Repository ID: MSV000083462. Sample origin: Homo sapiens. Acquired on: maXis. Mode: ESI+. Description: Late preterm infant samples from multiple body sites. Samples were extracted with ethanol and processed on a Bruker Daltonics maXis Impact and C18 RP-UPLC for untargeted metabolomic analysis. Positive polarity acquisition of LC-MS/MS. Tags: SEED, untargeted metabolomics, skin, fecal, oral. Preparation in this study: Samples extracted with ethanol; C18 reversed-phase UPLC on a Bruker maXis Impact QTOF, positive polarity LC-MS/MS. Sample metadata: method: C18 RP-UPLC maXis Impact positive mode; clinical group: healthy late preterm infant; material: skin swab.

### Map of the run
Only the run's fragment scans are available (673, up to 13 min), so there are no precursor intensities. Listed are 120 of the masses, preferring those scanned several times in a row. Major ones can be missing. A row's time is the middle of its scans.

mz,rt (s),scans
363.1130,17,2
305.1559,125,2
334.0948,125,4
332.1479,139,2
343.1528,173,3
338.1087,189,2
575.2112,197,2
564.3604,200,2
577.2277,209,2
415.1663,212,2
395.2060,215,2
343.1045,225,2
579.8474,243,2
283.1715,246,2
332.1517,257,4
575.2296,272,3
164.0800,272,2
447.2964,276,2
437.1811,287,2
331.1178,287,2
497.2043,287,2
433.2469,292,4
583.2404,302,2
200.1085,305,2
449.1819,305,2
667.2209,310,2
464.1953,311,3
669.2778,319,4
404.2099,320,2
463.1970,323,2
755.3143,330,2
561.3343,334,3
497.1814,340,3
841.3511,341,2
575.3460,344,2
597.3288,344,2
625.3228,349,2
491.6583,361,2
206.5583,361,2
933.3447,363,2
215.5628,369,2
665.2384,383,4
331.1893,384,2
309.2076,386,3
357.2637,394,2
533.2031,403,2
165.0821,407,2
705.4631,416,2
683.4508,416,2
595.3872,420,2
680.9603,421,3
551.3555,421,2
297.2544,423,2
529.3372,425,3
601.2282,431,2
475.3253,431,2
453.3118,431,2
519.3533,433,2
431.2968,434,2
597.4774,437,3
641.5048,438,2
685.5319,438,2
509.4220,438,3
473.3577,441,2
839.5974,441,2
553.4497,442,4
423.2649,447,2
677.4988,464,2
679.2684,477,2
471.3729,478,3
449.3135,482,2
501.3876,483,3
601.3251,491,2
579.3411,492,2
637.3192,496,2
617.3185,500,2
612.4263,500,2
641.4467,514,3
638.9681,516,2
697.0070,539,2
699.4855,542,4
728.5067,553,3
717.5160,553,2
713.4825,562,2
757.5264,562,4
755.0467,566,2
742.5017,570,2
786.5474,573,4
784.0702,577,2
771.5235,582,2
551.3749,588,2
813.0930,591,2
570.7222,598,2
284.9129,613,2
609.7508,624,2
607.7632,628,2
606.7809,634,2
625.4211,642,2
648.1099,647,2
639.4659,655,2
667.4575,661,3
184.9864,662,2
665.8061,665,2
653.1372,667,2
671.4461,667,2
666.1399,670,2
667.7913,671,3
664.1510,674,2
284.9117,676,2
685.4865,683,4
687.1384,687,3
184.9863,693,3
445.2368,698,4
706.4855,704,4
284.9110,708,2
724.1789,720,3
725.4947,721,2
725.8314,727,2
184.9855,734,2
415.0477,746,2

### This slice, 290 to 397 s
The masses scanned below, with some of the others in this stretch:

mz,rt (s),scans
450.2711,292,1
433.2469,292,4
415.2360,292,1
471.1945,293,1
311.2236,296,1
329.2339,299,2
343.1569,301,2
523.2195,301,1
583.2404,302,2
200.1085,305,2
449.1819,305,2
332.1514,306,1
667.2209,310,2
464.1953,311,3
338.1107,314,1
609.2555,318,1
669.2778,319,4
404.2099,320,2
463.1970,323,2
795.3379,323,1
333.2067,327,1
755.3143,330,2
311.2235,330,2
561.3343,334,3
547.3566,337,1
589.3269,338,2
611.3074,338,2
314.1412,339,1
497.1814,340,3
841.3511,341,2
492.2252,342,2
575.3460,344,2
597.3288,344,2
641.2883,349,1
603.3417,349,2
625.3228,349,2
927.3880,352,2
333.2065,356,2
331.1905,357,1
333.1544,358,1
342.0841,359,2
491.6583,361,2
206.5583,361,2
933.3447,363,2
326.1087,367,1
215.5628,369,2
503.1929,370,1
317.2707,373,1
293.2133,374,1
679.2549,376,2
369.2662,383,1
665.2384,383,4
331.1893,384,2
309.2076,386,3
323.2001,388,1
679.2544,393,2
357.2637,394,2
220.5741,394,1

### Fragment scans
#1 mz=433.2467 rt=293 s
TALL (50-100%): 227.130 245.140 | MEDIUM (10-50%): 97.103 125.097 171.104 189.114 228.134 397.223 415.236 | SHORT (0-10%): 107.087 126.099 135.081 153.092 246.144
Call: Probably not a sample metabolite as such: magnesium adduct ion, MgC18H39N3O5S+. Estimated probability 0.54.

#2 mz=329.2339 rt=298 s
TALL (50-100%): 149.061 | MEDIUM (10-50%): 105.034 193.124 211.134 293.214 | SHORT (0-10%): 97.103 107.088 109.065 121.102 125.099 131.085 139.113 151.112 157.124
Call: Tentatively the lipid FA 18:2;O3 (C18H32O5, [M+H]+). Estimated probability 0.57.
Peaks: 293.214: C18H29O3+; 211.134: C12H19O3+; 157.124: C9H17O2+; 151.112: C10H15O+; 149.061: C9H9O2+; 139.113: C9H15O+; 131.085: C10H11+; 121.102: C9H13+; 109.065: C7H9O+; 107.088: C8H11+; 105.034: C7H5O+; 97.103: C7H13+

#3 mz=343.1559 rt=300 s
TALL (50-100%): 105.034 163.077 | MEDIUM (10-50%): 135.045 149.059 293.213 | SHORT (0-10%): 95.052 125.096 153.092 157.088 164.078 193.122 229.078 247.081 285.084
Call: C20H23O5+; most likely C20H22O5 as [M+H]+. No structure assigned. Estimated probability 0.79.
Peaks: 193.122: C12H17O2+; 163.077: C10H11O2+; 157.088: C8H13O3+; 153.092: C9H13O2+; 149.059: C9H9O2+; 135.045: C8H7O2+; 125.096: C8H13O+; 105.034: C7H5O+

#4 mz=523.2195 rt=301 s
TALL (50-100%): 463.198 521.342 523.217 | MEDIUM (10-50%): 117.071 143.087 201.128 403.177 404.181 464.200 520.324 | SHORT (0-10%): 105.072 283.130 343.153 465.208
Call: C24H36NaO11+; most likely C24H36O11 as [M+Na]+. No structure assigned. A better scan would help confirm this. Estimated probability 0.84.
Peaks: 523.217: precursor; 343.153: C18H24NaO5+; 201.128: C14H17O+; 143.087: C11H11+; 117.071: C9H9+

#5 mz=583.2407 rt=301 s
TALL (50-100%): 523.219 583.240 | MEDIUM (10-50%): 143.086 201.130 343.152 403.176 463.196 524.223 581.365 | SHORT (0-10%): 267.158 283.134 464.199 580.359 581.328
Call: Tentative composition C26H40NaO13+. A better scan would help confirm this. Estimated probability 0.76.
Peaks: 583.240: precursor; 403.176: C20H28NaO7+; 343.152: C18H24NaO5+; 201.130: C14H17O+; 143.086: C11H11+

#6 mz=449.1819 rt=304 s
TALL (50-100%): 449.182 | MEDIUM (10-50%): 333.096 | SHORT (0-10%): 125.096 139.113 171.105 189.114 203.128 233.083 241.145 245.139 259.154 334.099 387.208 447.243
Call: Tentative composition C21H30NaO9+. A better scan would help confirm this. Estimated probability 0.87.
Peaks: 449.182: precursor; 333.096: C15H18NaO7+; 241.145: C13H21O4+; 233.083: C13H13O4+; 203.128: C10H19O4+; 189.114: C9H17O4+; 139.113: C9H15O+; 125.096: C8H13O+

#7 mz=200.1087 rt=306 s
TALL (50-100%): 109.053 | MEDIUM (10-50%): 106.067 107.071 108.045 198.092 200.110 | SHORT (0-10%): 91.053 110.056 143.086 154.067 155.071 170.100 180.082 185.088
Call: Tentatively 3-(4-methylanilino)phenol, Cc1ccc(Nc2cccc(O)c2)cc1 or a related isomer (C13H13NO, [M+H]+). Estimated probability 0.50. Likely class: Benzene and substituted derivatives.
Peaks: 154.067: C11H8N+; 143.086: C11H11+; 108.045: C6H6NO+; 91.053: C7H7+

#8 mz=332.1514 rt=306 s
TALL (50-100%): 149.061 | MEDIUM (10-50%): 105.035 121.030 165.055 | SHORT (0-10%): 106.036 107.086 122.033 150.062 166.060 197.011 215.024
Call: [M+NH4]+ of C18H18O5, probably Diethylene glycol dibenzoate, O=C(OCCOCCOC(=O)c1ccccc1)c1ccccc1. Estimated probability 0.78. Likely class: Benzene and substituted derivatives. A better scan would help confirm this.
Possible structures for C18H18O5 [M+NH4]+ (probability): Diethylene glycol dibenzoate, O=C(OCCOCCOC(=O)c1ccccc1)c1ccccc1 (0.78); not listed (0.22)
Peaks: 165.055: C9H9O3+; 149.061: C9H9O2+; 121.030: C7H5O2+; 105.035: C7H5O+ benzoyl

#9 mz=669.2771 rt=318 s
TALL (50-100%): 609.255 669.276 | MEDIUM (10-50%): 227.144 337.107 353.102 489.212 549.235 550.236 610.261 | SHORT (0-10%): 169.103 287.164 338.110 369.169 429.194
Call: Tentative composition C30H46NaO15+. Estimated probability 0.69.
Peaks: 669.276: precursor; 489.212: C24H34NaO9+; 369.169: C20H26NaO5+; 227.144: C16H19O+; 169.103: C13H13+

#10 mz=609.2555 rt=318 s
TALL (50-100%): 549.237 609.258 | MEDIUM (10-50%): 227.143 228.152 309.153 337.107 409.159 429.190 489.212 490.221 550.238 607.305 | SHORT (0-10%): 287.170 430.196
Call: C28H42NaO13+; most likely C28H42O13 as [M+Na]+. No structure assigned. A better scan would help confirm this. Estimated probability 0.89.
Peaks: 609.258: precursor; 429.190: C22H30NaO7+; 309.153: C13H25O8+

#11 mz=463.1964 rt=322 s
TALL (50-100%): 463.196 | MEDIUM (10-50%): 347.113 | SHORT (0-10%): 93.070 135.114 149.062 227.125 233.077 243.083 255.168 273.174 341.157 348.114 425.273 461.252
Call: Tentative composition C22H32NaO9+. A better scan would help confirm this. Estimated probability 0.78.
Peaks: 463.196: precursor; 347.113: C16H20NaO7+; 233.077: C11H14NaO4+; 227.125: C10H20NaO4+; 149.062: C9H9O2+; 93.070: C7H9+

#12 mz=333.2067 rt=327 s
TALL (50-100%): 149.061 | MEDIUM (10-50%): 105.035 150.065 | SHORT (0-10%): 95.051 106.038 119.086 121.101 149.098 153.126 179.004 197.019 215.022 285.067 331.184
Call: C20H29O4+; most likely C20H28O4 as [M+H]+. No structure assigned. A better scan would help confirm this. Estimated probability 0.75.
Peaks: 149.061: C9H9O2+; 105.035: C7H5O+

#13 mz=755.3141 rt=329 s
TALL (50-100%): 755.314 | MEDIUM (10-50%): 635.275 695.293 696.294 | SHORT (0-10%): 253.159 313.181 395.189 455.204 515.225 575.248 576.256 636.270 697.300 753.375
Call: Tentative composition C34H52NaO17+. Estimated probability 0.67.
Peaks: 755.314: precursor; 575.248: C28H40NaO11+; 515.225: C26H36NaO9+; 455.204: C24H32NaO7+

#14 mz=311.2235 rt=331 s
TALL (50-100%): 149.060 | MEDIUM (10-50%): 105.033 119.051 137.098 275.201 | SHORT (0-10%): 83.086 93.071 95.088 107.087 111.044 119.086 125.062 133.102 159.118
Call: Tentative composition C18H31O4+. Estimated probability 0.82.
Peaks: 275.201: C18H27O2+; 159.118: C12H15+; 149.060: C9H9O2+; 133.102: C10H13+; 119.086: C9H11+; 111.044: C6H7O2+; 107.087: C8H11+; 105.033: C7H5O+; 93.071: C7H9+; 83.086: C6H11+

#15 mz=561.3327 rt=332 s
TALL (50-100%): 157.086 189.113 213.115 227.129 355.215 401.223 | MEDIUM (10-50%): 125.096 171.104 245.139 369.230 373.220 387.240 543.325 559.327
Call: Tentative composition C28H49O11+.
Peaks: 387.240: C20H35O7+; 373.220: C19H33O7+; 369.230: C20H33O6+; 355.215: C19H31O6+; 245.139: C12H21O5+; 227.129: C12H19O4+; 189.113: C9H17O4+; 157.086: C8H13O3+; 125.096: C8H13O+

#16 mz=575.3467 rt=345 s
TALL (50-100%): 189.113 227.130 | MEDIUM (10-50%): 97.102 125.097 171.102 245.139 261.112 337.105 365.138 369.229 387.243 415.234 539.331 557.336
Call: Tentative composition C29H51O11+.
Peaks: 557.336: C29H49O10+; 415.234: C21H35O8+; 369.229: C20H33O6+; 261.112: C15H17O4+; 245.139: C12H21O5+; 227.130: C12H19O4+; 189.113: C9H17O4+; 171.102: C9H15O3+; 125.097: C8H13O+; 97.102: C7H13+

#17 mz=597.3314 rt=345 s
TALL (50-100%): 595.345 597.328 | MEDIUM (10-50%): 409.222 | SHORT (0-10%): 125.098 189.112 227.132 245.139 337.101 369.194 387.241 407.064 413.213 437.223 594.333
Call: Ion formula C29H50NaO11+; adduct and structure open. A better scan would help confirm this.

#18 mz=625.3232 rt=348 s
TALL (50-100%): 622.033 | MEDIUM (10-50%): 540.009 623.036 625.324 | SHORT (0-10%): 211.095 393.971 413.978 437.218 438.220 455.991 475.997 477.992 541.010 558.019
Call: Tentative composition C30H50NaO12+. A better scan would help confirm this. Some main peaks are unassigned, so the spectrum may be mixed.

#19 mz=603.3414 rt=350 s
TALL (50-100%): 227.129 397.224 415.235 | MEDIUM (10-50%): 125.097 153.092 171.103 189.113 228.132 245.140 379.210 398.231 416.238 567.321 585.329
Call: Tentative composition C30H51O12+.
Peaks: 585.329: C30H49O11+; 567.321: C30H47O10+; 415.235: C21H35O8+; 397.224: C21H33O7+; 379.210: C21H31O6+; 245.140: C12H21O5+; 227.129: C12H19O4+; 189.113: C9H17O4+; 171.103: C9H15O3+; 153.092: C9H13O2+; 125.097: C8H13O+

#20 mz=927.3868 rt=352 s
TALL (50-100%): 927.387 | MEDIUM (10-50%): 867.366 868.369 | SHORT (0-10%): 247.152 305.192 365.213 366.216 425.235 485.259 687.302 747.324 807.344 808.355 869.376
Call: Precursor loses C2H4O2 to 867.366, C6H12O6 to 747.324. Formula: undetermined. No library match.

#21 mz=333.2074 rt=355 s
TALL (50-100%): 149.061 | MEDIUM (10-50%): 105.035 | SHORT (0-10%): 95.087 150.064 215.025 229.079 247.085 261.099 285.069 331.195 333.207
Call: Tentative composition C18H30NaO4+. Another ion of the same compound would help confirm this. Estimated probability 0.88.
Peaks: 333.207: precursor; 149.061: C9H9O2+; 105.035: C7H5O+

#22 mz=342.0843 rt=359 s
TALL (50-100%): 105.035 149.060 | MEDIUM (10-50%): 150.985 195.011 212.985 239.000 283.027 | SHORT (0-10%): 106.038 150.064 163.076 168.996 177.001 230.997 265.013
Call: Tentative formulas, best first: C13H17N3O6P+, score 0.18. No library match.

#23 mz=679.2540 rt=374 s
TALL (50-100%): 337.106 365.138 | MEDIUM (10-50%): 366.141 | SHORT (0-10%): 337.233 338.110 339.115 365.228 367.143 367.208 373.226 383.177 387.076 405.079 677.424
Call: C38H40NaO10+; most likely C19H20O5 as [2M+Na]+. No structure assigned. Another ion of the same compound would help confirm this. Estimated probability 0.78.

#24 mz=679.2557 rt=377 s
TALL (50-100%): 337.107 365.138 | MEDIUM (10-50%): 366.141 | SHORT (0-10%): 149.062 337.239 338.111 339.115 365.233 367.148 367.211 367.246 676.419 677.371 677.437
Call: C38H40NaO10+; most likely C19H20O5 as [2M+Na]+. No structure assigned. Another ion of the same compound would help confirm this. Estimated probability 0.75.

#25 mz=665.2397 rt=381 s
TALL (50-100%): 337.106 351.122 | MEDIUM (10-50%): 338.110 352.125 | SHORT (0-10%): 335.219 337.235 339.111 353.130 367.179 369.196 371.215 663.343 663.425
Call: Tentative formulas, best first: C27H41N2O17+, score 0.08. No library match.

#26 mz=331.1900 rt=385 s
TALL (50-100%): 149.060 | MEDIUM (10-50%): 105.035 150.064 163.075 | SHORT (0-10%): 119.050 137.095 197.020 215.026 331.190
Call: Tentatively 2-(2-heptoxyethoxy)ethyl benzoate, CCCCCCCOCCOCCOC(=O)c1ccccc1 (C18H28O4, [M+Na]+). Estimated probability 0.58.
Possible structures for C18H28O4 [M+Na]+ (probability): 2-(2-heptoxyethoxy)ethyl benzoate, CCCCCCCOCCOCCOC(=O)c1ccccc1 (0.58); not listed (0.42)
Peaks: 331.190: precursor; 149.060: C9H9O2+; 119.050: C8H7O+; 105.035: C7H5O+

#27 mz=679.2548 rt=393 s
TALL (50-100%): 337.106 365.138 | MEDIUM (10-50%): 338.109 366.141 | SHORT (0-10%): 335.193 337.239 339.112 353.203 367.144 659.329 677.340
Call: C38H40NaO10+; most likely C19H20O5 as [2M+Na]+. No structure assigned. Another ion of the same compound would help confirm this. Estimated probability 0.70.

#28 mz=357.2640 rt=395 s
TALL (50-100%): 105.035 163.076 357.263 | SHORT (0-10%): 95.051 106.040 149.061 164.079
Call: Tentative formulas, best first: C20H37O5+, score 0.71. If right, neutral C20H36O5, [M+H]+. Under C20H37O5+: peaks explained: 163.076 C10H11O2+, 105.035 C7H5O+. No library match.

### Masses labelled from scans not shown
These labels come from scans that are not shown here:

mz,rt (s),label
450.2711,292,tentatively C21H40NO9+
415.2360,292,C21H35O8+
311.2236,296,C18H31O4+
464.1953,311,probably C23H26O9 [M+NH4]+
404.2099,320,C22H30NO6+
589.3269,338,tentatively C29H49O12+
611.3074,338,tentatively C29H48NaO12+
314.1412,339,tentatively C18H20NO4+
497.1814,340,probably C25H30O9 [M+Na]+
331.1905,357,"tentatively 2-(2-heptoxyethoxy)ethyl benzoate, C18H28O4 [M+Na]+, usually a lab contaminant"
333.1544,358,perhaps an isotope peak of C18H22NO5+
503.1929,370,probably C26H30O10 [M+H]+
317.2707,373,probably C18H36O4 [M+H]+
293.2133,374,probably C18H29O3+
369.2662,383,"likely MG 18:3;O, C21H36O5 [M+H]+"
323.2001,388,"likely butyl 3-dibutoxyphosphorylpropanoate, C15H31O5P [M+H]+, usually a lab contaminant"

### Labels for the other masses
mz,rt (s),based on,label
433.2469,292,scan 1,probably a magnesium adduct ion
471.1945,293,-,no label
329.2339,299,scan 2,"tentatively FA 18:2;O3, C18H32O5 [M+H]+"
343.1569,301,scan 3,probably C20H22O5 [M+H]+
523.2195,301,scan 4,probably C24H36O11 [M+Na]+
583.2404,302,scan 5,tentatively C26H40NaO13+
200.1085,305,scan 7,"tentatively 3-(4-methylanilino)phenol or an isomer, C13H13NO [M+H]+"
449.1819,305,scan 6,tentatively C21H30NaO9+
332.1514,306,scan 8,"likely Diethylene glycol dibenzoate, C18H18O5 [M+NH4]+, usually a lab contaminant"
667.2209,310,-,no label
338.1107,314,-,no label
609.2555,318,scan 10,probably C28H42O13 [M+Na]+
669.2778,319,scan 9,tentatively C30H46NaO15+
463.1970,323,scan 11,tentatively C22H32NaO9+
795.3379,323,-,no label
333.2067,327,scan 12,probably C20H28O4 [M+H]+
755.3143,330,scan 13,tentatively C34H52NaO17+
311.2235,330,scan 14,tentatively C18H31O4+
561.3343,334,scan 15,tentatively C28H49O11+
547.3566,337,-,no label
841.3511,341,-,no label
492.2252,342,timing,probably [M+NH4]+ of the molecule that gives 497.1814 (C25H30O9)
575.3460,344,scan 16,tentatively C29H51O11+
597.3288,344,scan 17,probably C29H50NaO11+
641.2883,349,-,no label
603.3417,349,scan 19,tentatively C30H51O12+
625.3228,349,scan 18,tentatively C30H50NaO12+ (the spectrum may be mixed)
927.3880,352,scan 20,no label
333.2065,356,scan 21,tentatively C18H30NaO4+
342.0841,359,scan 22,no label
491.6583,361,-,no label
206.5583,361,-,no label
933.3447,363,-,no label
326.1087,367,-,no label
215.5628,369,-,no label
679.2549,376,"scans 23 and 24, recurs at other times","probably C19H20O5 [2M+Na]+ (perhaps background, or a peak's tail)"
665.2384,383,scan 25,no label
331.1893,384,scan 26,"tentatively 2-(2-heptoxyethoxy)ethyl benzoate, C18H28O4 [M+Na]+, usually a lab contaminant"
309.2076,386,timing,"probably [M+H]+ of the molecule that gives 331.1893 (tentatively 2-(2-heptoxyethoxy)ethyl benzoate), usually a lab contaminant"
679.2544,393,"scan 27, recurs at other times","probably C19H20O5 [2M+Na]+ (perhaps background, or a peak's tail)"
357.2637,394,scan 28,no label
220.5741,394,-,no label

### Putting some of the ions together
- At 340 s, 2 masses probably come from one molecule, C25H30O9: 497.1814 [M+Na]+ and 492.2252 [M+NH4]+.
- At 384 s, 2 masses probably come from one molecule, tentatively 2-(2-heptoxyethoxy)ethyl benzoate (C18H28O4), usually a lab contaminant: 331.1893 [M+Na]+ and 309.2076 [M+H]+.